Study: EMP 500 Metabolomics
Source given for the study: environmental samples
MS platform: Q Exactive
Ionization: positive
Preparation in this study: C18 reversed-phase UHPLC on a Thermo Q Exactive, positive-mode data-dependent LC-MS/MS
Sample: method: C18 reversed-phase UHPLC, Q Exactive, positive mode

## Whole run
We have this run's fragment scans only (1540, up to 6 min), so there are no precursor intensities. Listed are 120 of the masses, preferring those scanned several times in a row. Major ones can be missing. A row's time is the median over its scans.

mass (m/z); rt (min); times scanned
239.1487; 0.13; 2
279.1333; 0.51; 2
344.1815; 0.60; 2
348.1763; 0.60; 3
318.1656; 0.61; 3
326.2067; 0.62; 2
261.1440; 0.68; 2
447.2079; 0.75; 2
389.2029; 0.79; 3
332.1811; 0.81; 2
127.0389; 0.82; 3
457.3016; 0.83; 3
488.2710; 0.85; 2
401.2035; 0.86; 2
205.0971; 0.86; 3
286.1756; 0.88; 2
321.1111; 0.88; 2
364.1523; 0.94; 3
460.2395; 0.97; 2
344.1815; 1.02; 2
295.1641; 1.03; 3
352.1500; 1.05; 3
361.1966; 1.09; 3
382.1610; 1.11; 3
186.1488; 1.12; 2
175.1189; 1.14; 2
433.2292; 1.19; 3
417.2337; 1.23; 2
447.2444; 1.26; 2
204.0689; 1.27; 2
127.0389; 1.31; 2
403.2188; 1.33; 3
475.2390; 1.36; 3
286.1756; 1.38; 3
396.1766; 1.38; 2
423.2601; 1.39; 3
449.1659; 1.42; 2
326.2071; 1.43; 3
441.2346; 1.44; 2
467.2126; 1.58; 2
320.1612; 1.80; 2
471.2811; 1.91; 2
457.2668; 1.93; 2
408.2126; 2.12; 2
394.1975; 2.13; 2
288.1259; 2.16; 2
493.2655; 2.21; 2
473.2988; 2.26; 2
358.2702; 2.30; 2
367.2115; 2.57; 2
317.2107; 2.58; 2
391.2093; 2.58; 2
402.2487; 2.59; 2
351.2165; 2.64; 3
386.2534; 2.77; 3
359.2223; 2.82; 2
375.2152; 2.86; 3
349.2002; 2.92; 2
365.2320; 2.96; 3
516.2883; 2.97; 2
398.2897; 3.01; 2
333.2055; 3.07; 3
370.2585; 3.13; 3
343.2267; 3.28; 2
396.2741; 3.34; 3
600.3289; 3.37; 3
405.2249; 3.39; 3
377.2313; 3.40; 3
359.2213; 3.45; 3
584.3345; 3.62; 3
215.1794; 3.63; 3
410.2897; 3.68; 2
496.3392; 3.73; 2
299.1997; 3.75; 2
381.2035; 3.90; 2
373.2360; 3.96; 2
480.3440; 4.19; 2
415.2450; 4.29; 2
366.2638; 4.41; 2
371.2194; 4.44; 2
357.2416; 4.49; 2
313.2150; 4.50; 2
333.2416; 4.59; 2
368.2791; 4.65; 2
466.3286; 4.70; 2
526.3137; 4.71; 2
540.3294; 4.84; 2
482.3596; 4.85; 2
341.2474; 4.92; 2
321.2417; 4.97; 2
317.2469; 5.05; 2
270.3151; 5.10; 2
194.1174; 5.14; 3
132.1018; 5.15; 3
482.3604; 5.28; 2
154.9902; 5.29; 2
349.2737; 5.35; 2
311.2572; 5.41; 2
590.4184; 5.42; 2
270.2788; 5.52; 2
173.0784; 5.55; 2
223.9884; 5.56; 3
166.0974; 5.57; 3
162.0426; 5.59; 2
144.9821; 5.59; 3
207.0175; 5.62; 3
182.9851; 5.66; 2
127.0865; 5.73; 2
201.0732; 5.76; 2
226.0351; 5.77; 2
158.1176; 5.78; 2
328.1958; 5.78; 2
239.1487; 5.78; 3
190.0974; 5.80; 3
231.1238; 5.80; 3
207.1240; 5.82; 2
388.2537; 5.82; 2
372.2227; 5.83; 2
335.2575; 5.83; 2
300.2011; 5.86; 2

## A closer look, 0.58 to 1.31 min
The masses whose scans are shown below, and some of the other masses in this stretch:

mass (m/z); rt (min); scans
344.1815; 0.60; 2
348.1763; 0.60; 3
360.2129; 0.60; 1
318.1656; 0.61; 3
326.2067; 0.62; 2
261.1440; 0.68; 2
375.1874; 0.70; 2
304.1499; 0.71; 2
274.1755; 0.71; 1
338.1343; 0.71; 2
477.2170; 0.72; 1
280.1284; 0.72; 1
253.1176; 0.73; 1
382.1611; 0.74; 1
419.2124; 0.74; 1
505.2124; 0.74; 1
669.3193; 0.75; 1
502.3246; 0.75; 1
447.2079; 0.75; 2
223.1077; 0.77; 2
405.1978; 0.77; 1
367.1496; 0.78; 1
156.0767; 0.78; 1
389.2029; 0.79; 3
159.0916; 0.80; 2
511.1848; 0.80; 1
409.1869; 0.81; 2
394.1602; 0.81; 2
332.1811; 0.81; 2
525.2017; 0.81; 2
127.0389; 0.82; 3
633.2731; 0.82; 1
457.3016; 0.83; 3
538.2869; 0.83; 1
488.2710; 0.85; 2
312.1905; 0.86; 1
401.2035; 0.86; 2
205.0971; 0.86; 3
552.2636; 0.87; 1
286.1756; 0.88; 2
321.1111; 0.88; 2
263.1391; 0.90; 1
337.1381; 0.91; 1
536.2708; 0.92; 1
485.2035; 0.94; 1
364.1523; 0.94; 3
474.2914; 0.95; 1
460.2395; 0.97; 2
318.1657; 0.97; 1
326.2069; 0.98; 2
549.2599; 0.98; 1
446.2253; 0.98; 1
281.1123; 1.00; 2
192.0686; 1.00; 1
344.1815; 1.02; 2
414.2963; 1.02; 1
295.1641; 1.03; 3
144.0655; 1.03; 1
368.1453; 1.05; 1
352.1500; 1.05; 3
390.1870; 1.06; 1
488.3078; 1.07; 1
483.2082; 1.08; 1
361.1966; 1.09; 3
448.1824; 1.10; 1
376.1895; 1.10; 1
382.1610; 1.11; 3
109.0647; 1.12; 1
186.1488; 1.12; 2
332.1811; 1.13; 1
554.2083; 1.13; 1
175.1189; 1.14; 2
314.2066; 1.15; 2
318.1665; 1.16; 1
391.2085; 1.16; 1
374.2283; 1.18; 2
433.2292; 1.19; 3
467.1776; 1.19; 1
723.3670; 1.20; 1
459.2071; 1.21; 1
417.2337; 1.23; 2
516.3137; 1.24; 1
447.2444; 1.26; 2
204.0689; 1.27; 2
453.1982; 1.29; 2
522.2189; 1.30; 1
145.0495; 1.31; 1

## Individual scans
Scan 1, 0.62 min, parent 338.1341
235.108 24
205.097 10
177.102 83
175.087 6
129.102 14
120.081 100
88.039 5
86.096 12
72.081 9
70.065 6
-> C15H20N3O6+; most likely C15H19N3O6 as [M+H]+. No structure assigned.
Structure candidates for C15H19N3O6 [M+H]+, most likely first:
- 0.49 Gly-Phe-Asp, NCC(=O)NC(Cc1ccccc1)C(=O)NC(CC(=O)O)C(=O)O
- 0.51 other
Annotated peaks:
- m/z 235.108 C12H15N2O3+
- m/z 205.097 C11H13N2O2+
- m/z 177.102 C10H13N2O+
- m/z 175.087 C10H11N2O+
- m/z 129.102 C6H13N2O+
- m/z 120.081 C8H10N+
- m/z 88.039 C3H6NO2+
- m/z 86.096 C5H12N+
- m/z 72.081 C4H10N+
- m/z 70.065 C4H8N+

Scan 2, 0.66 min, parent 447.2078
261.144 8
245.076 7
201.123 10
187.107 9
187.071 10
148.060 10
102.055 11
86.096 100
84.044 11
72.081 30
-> C18H31N4O9+; most likely C18H30N4O9 as [M+H]+. No structure assigned. Class: Polypeptides.
Annotated peaks:
- m/z 261.144 C11H21N2O5+
- m/z 245.076 C9H13N2O6+
- m/z 201.123 C9H17N2O3+
- m/z 187.107 C8H15N2O3+
- m/z 187.071 C7H11N2O4+
- m/z 148.060 C5H10NO4+
- m/z 102.055 C4H8NO2+
- m/z 86.096 C5H12N+
- m/z 84.044 C4H6NO+
- m/z 72.081 C4H10N+

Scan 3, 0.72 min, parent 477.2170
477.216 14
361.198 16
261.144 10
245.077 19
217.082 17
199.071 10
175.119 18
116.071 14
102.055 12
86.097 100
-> By mass alone: 116.071 C5H10NO2+, 102.055 C4H8NO2+, 86.097 C5H12N+. No formula scored well. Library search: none.

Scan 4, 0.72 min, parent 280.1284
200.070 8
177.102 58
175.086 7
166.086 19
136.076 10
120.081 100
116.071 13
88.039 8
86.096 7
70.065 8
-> C13H18N3O4+; most likely C13H17N3O4 as [M+H]+. No structure assigned.
Structure candidates for C13H17N3O4 [M+H]+, most likely first:
- 0.16 Gly-Phe-Gly, NCC(=O)NC(Cc1ccccc1)C(=O)NCC(=O)O
- 0.07 Gly-Gly-Phe, NCC(=O)NCC(=O)NC(Cc1ccccc1)C(=O)O
- 0.06 Phe-Gly-Gly, NC(Cc1ccccc1)C(=O)NCC(=O)NCC(=O)O
- 0.71 other
Annotated peaks:
- m/z 200.070 C12H10NO2+
- m/z 177.102 C10H13N2O+
- m/z 175.086 C10H11N2O+
- m/z 166.086 C9H12NO2+
- m/z 136.076 C8H10NO+
- m/z 120.081 C8H10N+
- m/z 116.071 C5H10NO2+
- m/z 88.039 C3H6NO2+
- m/z 86.096 C5H12N+
- m/z 70.065 C4H8N+

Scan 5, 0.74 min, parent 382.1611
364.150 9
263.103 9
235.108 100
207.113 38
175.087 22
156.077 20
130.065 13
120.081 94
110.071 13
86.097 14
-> [M+H]+ of C17H23N3O7; probably Asp-Phe-Thr, CC(O)C(NC(=O)C(Cc1ccccc1)NC(=O)C(N)CC(=O)O)C(=O)O or a near isomer.
Annotated peaks:
- m/z 364.150 C17H22N3O6+
- m/z 263.103 C13H15N2O4+
- m/z 235.108 C12H15N2O3+
- m/z 207.113 C11H15N2O2+
- m/z 175.087 C10H11N2O+
- m/z 156.077 C6H10N3O2+
- m/z 130.065 C9H8N+
- m/z 120.081 C8H10N+
- m/z 110.071 C5H8N3+
- m/z 86.097 C5H12N+

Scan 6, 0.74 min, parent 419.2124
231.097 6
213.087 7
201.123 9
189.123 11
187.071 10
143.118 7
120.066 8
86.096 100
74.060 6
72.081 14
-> Tentative composition C17H31N4O8+.
Annotated peaks:
- m/z 231.097 C9H15N2O5+
- m/z 213.087 C9H13N2O4+
- m/z 201.123 C9H17N2O3+
- m/z 189.123 C8H17N2O3+
- m/z 187.071 C7H11N2O4+
- m/z 143.118 C7H15N2O+
- m/z 120.066 C4H10NO3+
- m/z 86.096 C5H12N+
- m/z 74.060 C3H8NO+
- m/z 72.081 C4H10N+

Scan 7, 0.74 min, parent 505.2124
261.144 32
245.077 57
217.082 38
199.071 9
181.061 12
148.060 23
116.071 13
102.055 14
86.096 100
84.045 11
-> C20H33N4O11+; most likely C20H32N4O11 as [M+H]+. No structure assigned. Class: Polypeptides.
Structure candidates for C20H32N4O11 [M+H]+, most likely first:
- 0.16 CC(C)CC(NC(=O)C(CCC(=O)O)NC(=O)C(N)CC(=O)O)C(=O)NC(CCC(=O)O)C(=O)O (in silico)
- 0.03 CCC(C)C(NC(=O)C(CCC(=O)O)NC(=O)C(N)CC(=O)O)C(=O)NC(CCC(=O)O)C(=O)O (in silico)
- 0.81 other
Annotated peaks:
- m/z 261.144 C11H21N2O5+
- m/z 245.077 C9H13N2O6+
- m/z 217.082 C8H13N2O5+
- m/z 199.071 C8H11N2O4+
- m/z 181.061 C8H9N2O3+
- m/z 148.060 C5H10NO4+
- m/z 116.071 C5H10NO2+
- m/z 102.055 C4H8NO2+
- m/z 86.096 C5H12N+
- m/z 84.045 C4H6NO+

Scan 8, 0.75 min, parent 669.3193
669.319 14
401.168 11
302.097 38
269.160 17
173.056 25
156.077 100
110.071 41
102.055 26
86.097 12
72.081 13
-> C28H45N8O11+; most likely C28H44N8O11 as [M+H]+. No structure assigned. Class: Polypeptides.
Annotated peaks:
- m/z 669.319 C28H45N8O11+ precursor
- m/z 173.056 C6H9N2O4+
- m/z 156.077 C6H10N3O2+
- m/z 110.071 C5H8N3+
- m/z 102.055 C4H8NO2+
- m/z 86.097 C5H12N+
- m/z 72.081 C4H10N+

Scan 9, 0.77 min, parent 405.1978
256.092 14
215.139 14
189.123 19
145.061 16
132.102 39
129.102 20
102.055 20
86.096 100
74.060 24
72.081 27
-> C16H29N4O8+; most likely C16H28N4O8 as [M+H]+. No structure assigned.
Annotated peaks:
- m/z 256.092 C10H14N3O5+
- m/z 215.139 C10H19N2O3+
- m/z 189.123 C8H17N2O3+
- m/z 145.061 C5H9N2O3+
- m/z 132.102 C6H14NO2+
- m/z 129.102 C6H13N2O+
- m/z 102.055 C4H8NO2+
- m/z 86.096 C5H12N+
- m/z 74.060 C3H8NO+
- m/z 72.081 C4H10N+

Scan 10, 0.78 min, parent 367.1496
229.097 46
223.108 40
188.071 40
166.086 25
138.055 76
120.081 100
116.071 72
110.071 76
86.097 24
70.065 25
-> C17H23N2O7+; most likely C17H22N2O7 as [M+H]+. No structure assigned.
Structure candidates for C17H22N2O7 [M+H]+, most likely first:
- 0.09 1-beta-D-Glucopyranosyl-L-tryptophan, NC(Cc1cn(C2OC(CO)C(O)C(O)C2O)c2ccccc12)C(=O)O
- 0.06 Tryptophan 2-C-mannoside, NC(Cc1c(C2OC(CO)C(O)C(O)C2O)[nH]c2ccccc12)C(=O)O
- 0.85 other
Annotated peaks:
- m/z 229.097 C13H13N2O2+
- m/z 223.108 C11H15N2O3+
- m/z 188.071 C11H10NO2+
- m/z 166.086 C9H12NO2+
- m/z 138.055 C7H8NO2+
- m/z 120.081 C8H10N+
- m/z 116.071 C5H10NO2+
- m/z 86.097 C5H12N+
- m/z 70.065 C4H8N+

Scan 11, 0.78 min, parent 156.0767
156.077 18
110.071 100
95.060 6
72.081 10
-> Ion formula C6H10N3O2+; adduct and structure open. Class: Carboxylic acids and derivatives. May be an in-source fragment.
Annotated peaks:
- m/z 156.077 C6H10N3O2+ precursor
- m/z 110.071 C5H8N3+
- m/z 95.060 C5H7N2+
- m/z 72.081 C4H10N+

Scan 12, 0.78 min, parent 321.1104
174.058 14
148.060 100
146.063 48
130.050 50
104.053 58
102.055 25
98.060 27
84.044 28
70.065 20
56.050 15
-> C12H21N2O6S+; most likely C12H20N2O6S as [M+H]+. No structure assigned.
Structure candidates for C12H20N2O6S [M+H]+, most likely first:
- 0.23 CSCCC(NC(C)=O)C(=O)NC(CCC(=O)O)C(=O)O (in silico)
- 0.77 other
Annotated peaks:
- m/z 174.058 C7H12NO2S+
- m/z 148.060 C5H10NO4+
- m/z 146.063 C6H12NOS+
- m/z 130.050 C5H8NO3+
- m/z 104.053 C4H10NS+
- m/z 102.055 C4H8NO2+
- m/z 98.060 C5H8NO+
- m/z 84.044 C4H6NO+
- m/z 70.065 C4H8N+
- m/z 56.050 C3H6N+

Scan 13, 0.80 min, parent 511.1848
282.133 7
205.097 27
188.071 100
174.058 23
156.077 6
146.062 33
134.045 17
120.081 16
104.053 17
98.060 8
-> By mass alone: 120.081 C8H10N+, 98.060 C5H8NO+. No formula scored well. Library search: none.

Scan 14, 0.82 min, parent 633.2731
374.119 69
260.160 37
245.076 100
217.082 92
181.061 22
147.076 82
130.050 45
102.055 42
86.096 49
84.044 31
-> By mass alone: 147.076 C5H11N2O3+, 130.050 C5H8NO3+, 102.055 C4H8NO2+, 86.096 C5H12N+, 84.044 C4H6NO+. No formula scored well. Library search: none.

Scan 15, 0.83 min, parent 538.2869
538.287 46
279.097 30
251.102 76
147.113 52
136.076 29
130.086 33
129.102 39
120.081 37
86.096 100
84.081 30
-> C25H40N5O8+; most likely C25H39N5O8 as [M+H]+. No structure assigned. Class: Polypeptides.
Annotated peaks:
- m/z 538.287 C25H40N5O8+ precursor
- m/z 279.097 C13H15N2O5+
- m/z 251.102 C12H15N2O4+
- m/z 147.113 C6H15N2O2+
- m/z 136.076 C8H10NO+
- m/z 130.086 C6H12NO2+
- m/z 129.102 C6H13N2O+
- m/z 120.081 C8H10N+
- m/z 86.096 C5H12N+
- m/z 84.081 C5H10N+

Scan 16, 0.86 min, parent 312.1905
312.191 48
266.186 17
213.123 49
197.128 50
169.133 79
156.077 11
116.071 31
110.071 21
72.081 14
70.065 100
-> Tentative: Val-pro-pro (C15H25N3O4, [M+H]+), CC(C)C(N)C(=O)N1CCCC1C(=O)N1CCCC1C(=O)O, or a close isomer.
Annotated peaks:
- m/z 312.191 C15H26N3O4+ precursor
- m/z 213.123 C10H17N2O3+
- m/z 197.128 C10H17N2O2+
- m/z 169.133 C9H17N2O+
- m/z 116.071 C5H10NO2+
- m/z 72.081 C4H10N+
- m/z 70.065 C4H8N+

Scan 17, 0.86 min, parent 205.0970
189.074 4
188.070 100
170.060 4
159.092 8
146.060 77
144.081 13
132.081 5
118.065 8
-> Level 2: Tryptophan | C11H12N2O2 | [M+H]+ | NC(Cc1c[nH]c2ccccc12)C(=O)O Could also be O=C(O)CNCc1c[nH]c2ccccc12. Compound class: Organoheterocyclic compounds / Indoles and derivatives.
Annotated peaks:
- m/z 188.070 C11H10NO2+
- m/z 170.060 C11H8NO+
- m/z 159.092 C10H11N2+
- m/z 146.060 C9H8NO+
- m/z 144.081 C10H10N+
- m/z 132.081 C9H10N+
- m/z 118.065 C8H8N+

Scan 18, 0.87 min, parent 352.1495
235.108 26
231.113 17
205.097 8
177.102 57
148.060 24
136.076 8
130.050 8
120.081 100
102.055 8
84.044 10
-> C16H22N3O6+; most likely C16H21N3O6 as [M+H]+. No structure assigned.
Structure candidates for C16H21N3O6 [M+H]+, most likely first:
- 0.05 Gly-Phe-Glu, NCC(=O)NC(Cc1ccccc1)C(=O)NC(CCC(=O)O)C(=O)O
- 0.05 Phe-Gly-Glu, NC(Cc1ccccc1)C(=O)NCC(=O)NC(CCC(=O)O)C(=O)O
- 0.90 other
Annotated peaks:
- m/z 235.108 C12H15N2O3+
- m/z 231.113 C13H15N2O2+
- m/z 205.097 C11H13N2O2+
- m/z 177.102 C10H13N2O+
- m/z 148.060 C5H10NO4+
- m/z 136.076 C8H10NO+
- m/z 130.050 C5H8NO3+
- m/z 120.081 C8H10N+
- m/z 102.055 C4H8NO2+
- m/z 84.044 C4H6NO+

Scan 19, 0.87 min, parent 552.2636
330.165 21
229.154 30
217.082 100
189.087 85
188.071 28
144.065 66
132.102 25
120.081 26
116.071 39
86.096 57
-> By mass alone: 144.065 C6H10NO3+, 120.081 C8H10N+, 116.071 C5H10NO2+, 86.096 C5H12N+. No formula scored well. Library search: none.

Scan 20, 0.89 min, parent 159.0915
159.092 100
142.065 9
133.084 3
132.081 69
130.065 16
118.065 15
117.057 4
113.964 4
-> C10H11N2+; most likely C10H10N2 as [M+H]+. No structure assigned.
Structure candidates for C10H10N2 [M+H]+, most likely first:
- 0.15 1,2,3,4-tetrahydropyrrolo[2,3-b]indole, c1ccc2c3c([nH]c2c1)NCC3
- 0.85 other
Annotated peaks:
- m/z 159.092 C10H11N2+ precursor
- m/z 142.065 C10H8N+
- m/z 132.081 C9H10N+
- m/z 130.065 C9H8N+
- m/z 118.065 C8H8N+

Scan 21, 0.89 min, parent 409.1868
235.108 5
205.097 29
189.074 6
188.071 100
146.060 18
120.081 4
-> Elutes with scan 17, and together they fit one molecule, C11H12N2O2, as [M+H]+ there and [2M+H]+ here. That would make the ion C22H25N4O4+.
Annotated peaks:
- m/z 235.108 C12H15N2O3+
- m/z 205.097 C11H13N2O2+
- m/z 188.071 C11H10NO2+
- m/z 146.060 C9H8NO+
- m/z 120.081 C8H10N+

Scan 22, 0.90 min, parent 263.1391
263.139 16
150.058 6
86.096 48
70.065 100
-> Ion formula C14H19N2O3+; adduct and structure open. May be an in-source fragment.
Annotated peaks:
- m/z 263.139 C14H19N2O3+ precursor
- m/z 86.096 C5H12N+
- m/z 70.065 C4H8N+

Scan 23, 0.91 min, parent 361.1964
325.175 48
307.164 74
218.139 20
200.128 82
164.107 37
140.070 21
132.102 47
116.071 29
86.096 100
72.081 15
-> C16H29N2O7+; most likely C16H28N2O7 as [M+H]+. No structure assigned.
Annotated peaks:
- m/z 325.175 C16H25N2O5+
- m/z 307.164 C16H23N2O4+
- m/z 218.139 C10H20NO4+
- m/z 200.128 C10H18NO3+
- m/z 164.107 C10H14NO+
- m/z 140.070 C7H10NO2+
- m/z 132.102 C6H14NO2+
- m/z 116.071 C5H10NO2+
- m/z 86.096 C5H12N+
- m/z 72.081 C4H10N+

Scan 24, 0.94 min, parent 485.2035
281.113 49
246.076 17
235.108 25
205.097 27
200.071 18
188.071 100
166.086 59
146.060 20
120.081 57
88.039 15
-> C24H29N4O7+; most likely C24H28N4O7 as [M+H]+. No structure assigned.
Structure candidates, most likely first:
- 0.06 NC(Cc1ccccc1)C(=O)NCC(=O)NC(CC(=O)O)C(=O)NC(Cc1ccccc1)C(=O)O as [M+H]+ (in silico)
- 0.05 O=C(O)CC(NC(Cc1c[nH]c2ccccc12)C(=O)O)C(=O)NC(Cc1ccccc1)C(=O)O as [M+NH4]+ (in silico)
- 0.89 other
Annotated peaks:
- m/z 281.113 C13H17N2O5+
- m/z 246.076 C13H12NO4+
- m/z 235.108 C12H15N2O3+
- m/z 205.097 C11H13N2O2+
- m/z 200.071 C12H10NO2+
- m/z 188.071 C11H10NO2+
- m/z 166.086 C9H12NO2+
- m/z 146.060 C9H8NO+
- m/z 120.081 C8H10N+
- m/z 88.039 C3H6NO2+

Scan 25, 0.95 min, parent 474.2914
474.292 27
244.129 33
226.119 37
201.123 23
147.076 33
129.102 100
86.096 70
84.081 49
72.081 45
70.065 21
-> C21H40N5O7+; most likely C21H39N5O7 as [M+H]+. No structure assigned.
Structure candidates for C21H39N5O7 [M+H]+, most likely first:
- 0.05 CC(C)CC(N)C(=O)NC(CC(=O)O)C(=O)NC(CCCCN)C(=O)NC(C(=O)O)C(C)C (in silico)
- 0.05 CC(C)CC(N)C(=O)NC(CC(=O)O)C(=O)NC(C(=O)NC(CCCCN)C(=O)O)C(C)C (in silico)
- 0.90 other
Annotated peaks:
- m/z 474.292 C21H40N5O7+ precursor
- m/z 244.129 C10H18N3O4+
- m/z 226.119 C10H16N3O3+
- m/z 201.123 C9H17N2O3+
- m/z 147.076 C5H11N2O3+
- m/z 129.102 C6H13N2O+
- m/z 86.096 C5H12N+
- m/z 84.081 C5H10N+
- m/z 72.081 C4H10N+
- m/z 70.065 C4H8N+

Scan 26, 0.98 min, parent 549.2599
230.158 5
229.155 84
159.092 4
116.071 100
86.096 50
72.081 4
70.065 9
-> By mass alone: 116.071 C5H10NO2+, 86.096 C5H12N+, 70.065 C4H8N+. No formula scored well. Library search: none.

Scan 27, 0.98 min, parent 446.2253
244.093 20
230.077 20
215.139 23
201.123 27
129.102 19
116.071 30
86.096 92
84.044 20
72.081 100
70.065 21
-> C18H32N5O8+; most likely C18H31N5O8 as [M+H]+. No structure assigned.
Annotated peaks:
- m/z 244.093 C9H14N3O5+
- m/z 230.077 C8H12N3O5+
- m/z 215.139 C10H19N2O3+
- m/z 201.123 C9H17N2O3+
- m/z 129.102 C6H13N2O+
- m/z 116.071 C5H10NO2+
- m/z 86.096 C5H12N+
- m/z 84.044 C4H6NO+
- m/z 72.081 C4H10N+
- m/z 70.065 C4H8N+

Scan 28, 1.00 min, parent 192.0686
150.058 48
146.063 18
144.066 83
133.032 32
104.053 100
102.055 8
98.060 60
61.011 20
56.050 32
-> [M+H]+ of N-acetyl-dl-methionine (C7H13NO3S); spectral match. CSCCC(NC(C)=O)C(=O)O Ambiguous: CCCC(=O)NC(CS)C(=O)O fits too. (Organic acids and derivatives > Carboxylic acids and derivatives).
Annotated peaks:
- m/z 150.058 C5H12NO2S+
- m/z 146.063 C6H12NOS+
- m/z 144.066 C6H10NO3+
- m/z 133.032 C5H9O2S+
- m/z 104.053 C4H10NS+
- m/z 102.055 C4H8NO2+
- m/z 98.060 C5H8NO+
- m/z 61.011 C2H5S+
- m/z 56.050 C3H6N+

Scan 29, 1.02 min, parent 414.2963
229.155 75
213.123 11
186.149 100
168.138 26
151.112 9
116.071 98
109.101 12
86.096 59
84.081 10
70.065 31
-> By mass alone: 151.112 C10H15O+, 116.071 C5H10NO2+, 109.101 C8H13+, 86.096 C5H12N+, 84.081 C5H10N+, 70.065 C4H8N+. Ranked ion formulas (unconfirmed): C21H40N3O5+, score 0.36. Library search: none.

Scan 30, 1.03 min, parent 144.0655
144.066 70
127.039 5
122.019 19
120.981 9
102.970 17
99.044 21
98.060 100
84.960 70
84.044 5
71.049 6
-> Ion formula C6H10NO3+; adduct and structure open. May be an in-source fragment.
Annotated peaks:
- m/z 144.066 C6H10NO3+ precursor
- m/z 127.039 C6H7O3+
- m/z 99.044 C5H7O2+
- m/z 98.060 C5H8NO+
- m/z 84.044 C4H6NO+
- m/z 71.049 C4H7O+

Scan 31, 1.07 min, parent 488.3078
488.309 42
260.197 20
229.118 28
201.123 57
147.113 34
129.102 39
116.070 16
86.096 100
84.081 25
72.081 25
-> C22H42N5O7+; most likely C22H41N5O7 as [M+H]+. No structure assigned.
Annotated peaks:
- m/z 488.309 C22H42N5O7+ precursor
- m/z 260.197 C12H26N3O3+
- m/z 229.118 C10H17N2O4+
- m/z 201.123 C9H17N2O3+
- m/z 147.113 C6H15N2O2+
- m/z 129.102 C6H13N2O+
- m/z 116.070 C5H10NO2+
- m/z 86.096 C5H12N+
- m/z 84.081 C5H10N+
- m/z 72.081 C4H10N+

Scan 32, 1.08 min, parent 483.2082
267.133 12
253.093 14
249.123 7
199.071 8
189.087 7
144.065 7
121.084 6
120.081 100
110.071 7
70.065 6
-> By mass alone: 144.065 C6H10NO3+, 120.081 C8H10N+, 70.065 C4H8N+. Ranked ion formulas (unconfirmed): C21H31N4O9+, score 0.26. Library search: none.

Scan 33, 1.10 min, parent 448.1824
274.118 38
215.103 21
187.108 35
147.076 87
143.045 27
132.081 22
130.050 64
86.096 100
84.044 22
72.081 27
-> Tentative composition C20H26N5O7+.
Structure candidates for C20H25N5O7 [M+H]+, most likely first:
- 0.19 NC(=O)CCC(NC(=O)C(CC(=O)O)NC(=O)C(N)Cc1c[nH]c2ccccc12)C(=O)O
- 0.13 NC(=O)CCC(NC(=O)C(Cc1c[nH]c2ccccc12)NC(=O)C(N)CC(=O)O)C(=O)O
- 0.03 NC(=O)C(CCC(=O)O)NC(=O)C(Cc1c[nH]c2ccccc12)NC(=O)C(N)CC(=O)O (in silico)
- 0.65 other
Annotated peaks:
- m/z 274.118 C14H16N3O3+
- m/z 215.103 C9H15N2O4+
- m/z 187.108 C8H15N2O3+
- m/z 147.076 C5H11N2O3+
- m/z 143.045 C5H7N2O3+
- m/z 132.081 C9H10N+
- m/z 130.050 C5H8NO3+
- m/z 86.096 C5H12N+
- m/z 84.044 C4H6NO+
- m/z 72.081 C4H10N+

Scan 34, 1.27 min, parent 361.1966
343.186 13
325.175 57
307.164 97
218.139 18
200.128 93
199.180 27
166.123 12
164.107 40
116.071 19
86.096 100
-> C16H29N2O7+; most likely C16H28N2O7 as [M+H]+. No structure assigned. Class: Carboxylic acids and derivatives.
Annotated peaks:
- m/z 343.186 C16H27N2O6+
- m/z 325.175 C16H25N2O5+
- m/z 307.164 C16H23N2O4+
- m/z 218.139 C10H20NO4+
- m/z 200.128 C10H18NO3+
- m/z 199.180 C11H23N2O+
- m/z 166.123 C10H16NO+
- m/z 164.107 C10H14NO+
- m/z 116.071 C5H10NO2+
- m/z 86.096 C5H12N+

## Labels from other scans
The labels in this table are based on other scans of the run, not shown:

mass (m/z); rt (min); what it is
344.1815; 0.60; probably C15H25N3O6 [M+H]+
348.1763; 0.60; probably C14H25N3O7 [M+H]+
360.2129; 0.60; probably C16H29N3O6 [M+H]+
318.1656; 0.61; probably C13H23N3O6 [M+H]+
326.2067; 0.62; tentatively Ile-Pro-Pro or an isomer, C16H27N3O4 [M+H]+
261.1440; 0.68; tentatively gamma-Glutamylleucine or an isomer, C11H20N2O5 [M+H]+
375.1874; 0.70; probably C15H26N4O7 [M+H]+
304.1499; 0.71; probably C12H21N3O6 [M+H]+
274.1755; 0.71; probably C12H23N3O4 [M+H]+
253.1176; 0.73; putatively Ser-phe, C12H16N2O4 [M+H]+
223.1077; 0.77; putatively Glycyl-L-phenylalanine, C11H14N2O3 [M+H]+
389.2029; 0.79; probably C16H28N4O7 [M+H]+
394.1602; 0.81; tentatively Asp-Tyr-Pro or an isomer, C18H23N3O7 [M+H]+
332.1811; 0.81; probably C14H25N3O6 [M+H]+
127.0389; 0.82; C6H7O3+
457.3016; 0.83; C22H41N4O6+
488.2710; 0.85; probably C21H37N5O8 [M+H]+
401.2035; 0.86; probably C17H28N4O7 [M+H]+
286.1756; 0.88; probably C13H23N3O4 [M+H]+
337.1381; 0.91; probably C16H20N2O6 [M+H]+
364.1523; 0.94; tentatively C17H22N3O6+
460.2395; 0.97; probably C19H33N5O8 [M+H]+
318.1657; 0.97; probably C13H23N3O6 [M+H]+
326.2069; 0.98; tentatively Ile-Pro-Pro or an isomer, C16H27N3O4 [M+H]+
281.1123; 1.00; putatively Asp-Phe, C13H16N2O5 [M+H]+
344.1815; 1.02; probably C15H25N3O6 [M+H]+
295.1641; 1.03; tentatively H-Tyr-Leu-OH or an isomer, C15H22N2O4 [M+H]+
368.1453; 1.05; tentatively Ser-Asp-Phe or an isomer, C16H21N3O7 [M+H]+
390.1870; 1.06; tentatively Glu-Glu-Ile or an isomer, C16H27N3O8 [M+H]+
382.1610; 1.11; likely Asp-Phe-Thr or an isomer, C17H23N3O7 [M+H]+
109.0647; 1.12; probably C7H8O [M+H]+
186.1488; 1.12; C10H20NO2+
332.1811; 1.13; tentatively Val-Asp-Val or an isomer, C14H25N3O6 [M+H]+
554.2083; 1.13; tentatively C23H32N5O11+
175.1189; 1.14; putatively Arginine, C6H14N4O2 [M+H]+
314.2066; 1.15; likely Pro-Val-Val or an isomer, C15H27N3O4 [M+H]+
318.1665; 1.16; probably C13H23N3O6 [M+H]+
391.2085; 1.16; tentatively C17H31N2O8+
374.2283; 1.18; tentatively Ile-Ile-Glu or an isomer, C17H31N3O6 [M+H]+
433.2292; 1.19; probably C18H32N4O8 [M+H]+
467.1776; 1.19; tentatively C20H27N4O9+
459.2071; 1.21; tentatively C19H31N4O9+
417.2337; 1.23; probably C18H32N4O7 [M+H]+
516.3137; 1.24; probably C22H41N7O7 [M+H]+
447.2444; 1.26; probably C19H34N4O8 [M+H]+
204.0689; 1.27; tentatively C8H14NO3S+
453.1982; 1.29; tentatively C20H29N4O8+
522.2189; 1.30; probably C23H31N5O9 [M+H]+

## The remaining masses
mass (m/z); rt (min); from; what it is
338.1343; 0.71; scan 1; probably C15H19N3O6 [M+H]+
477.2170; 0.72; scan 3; not assigned
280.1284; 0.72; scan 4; probably C13H17N3O4 [M+H]+
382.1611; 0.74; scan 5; likely Asp-Phe-Thr or an isomer, C17H23N3O7 [M+H]+
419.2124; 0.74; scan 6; tentatively C17H31N4O8+
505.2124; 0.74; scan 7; probably C20H32N4O11 [M+H]+
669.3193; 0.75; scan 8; probably C28H44N8O11 [M+H]+
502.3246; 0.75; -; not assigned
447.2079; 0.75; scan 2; probably C18H30N4O9 [M+H]+
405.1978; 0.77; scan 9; probably C16H28N4O8 [M+H]+
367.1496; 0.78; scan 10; probably C17H22N2O7 [M+H]+
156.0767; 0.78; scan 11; C6H10N3O2+
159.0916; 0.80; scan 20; probably C10H10N2 [M+H]+
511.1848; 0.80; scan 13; not assigned
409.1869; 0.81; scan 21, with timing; probably [2M+H]+ of the molecule that gives 205.0971 (putatively Tryptophan or an isomer)
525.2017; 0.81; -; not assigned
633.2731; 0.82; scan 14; not assigned
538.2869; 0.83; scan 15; probably C25H39N5O8 [M+H]+
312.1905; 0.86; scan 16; tentatively Val-pro-pro or an isomer, C15H25N3O4 [M+H]+
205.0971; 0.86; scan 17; putatively Tryptophan or an isomer, C11H12N2O2 [M+H]+
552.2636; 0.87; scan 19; not assigned
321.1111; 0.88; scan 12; probably C12H20N2O6S [M+H]+
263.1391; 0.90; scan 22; probably C14H19N2O3+
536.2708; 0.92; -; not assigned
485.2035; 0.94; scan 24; probably C24H28N4O7 [M+H]+
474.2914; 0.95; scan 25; probably C21H39N5O7 [M+H]+
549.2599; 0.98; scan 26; not assigned
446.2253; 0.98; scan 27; probably C18H31N5O8 [M+H]+
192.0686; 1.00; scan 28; putatively N-acetyl-dl-methionine or an isomer, C7H13NO3S [M+H]+
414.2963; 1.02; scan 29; not assigned
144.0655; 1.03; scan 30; C6H10NO3+
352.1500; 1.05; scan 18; probably C16H21N3O6 [M+H]+
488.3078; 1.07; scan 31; probably C22H41N5O7 [M+H]+
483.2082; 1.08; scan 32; not assigned
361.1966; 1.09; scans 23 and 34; probably C16H28N2O7 [M+H]+
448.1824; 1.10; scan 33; tentatively C20H26N5O7+
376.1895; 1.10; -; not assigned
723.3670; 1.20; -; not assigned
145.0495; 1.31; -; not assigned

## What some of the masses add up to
- At 0.86 min, 2 masses probably come from one molecule, putatively Tryptophan or an isomer (C11H12N2O2): 205.0971 [M+H]+ and 409.1869 [2M+H]+.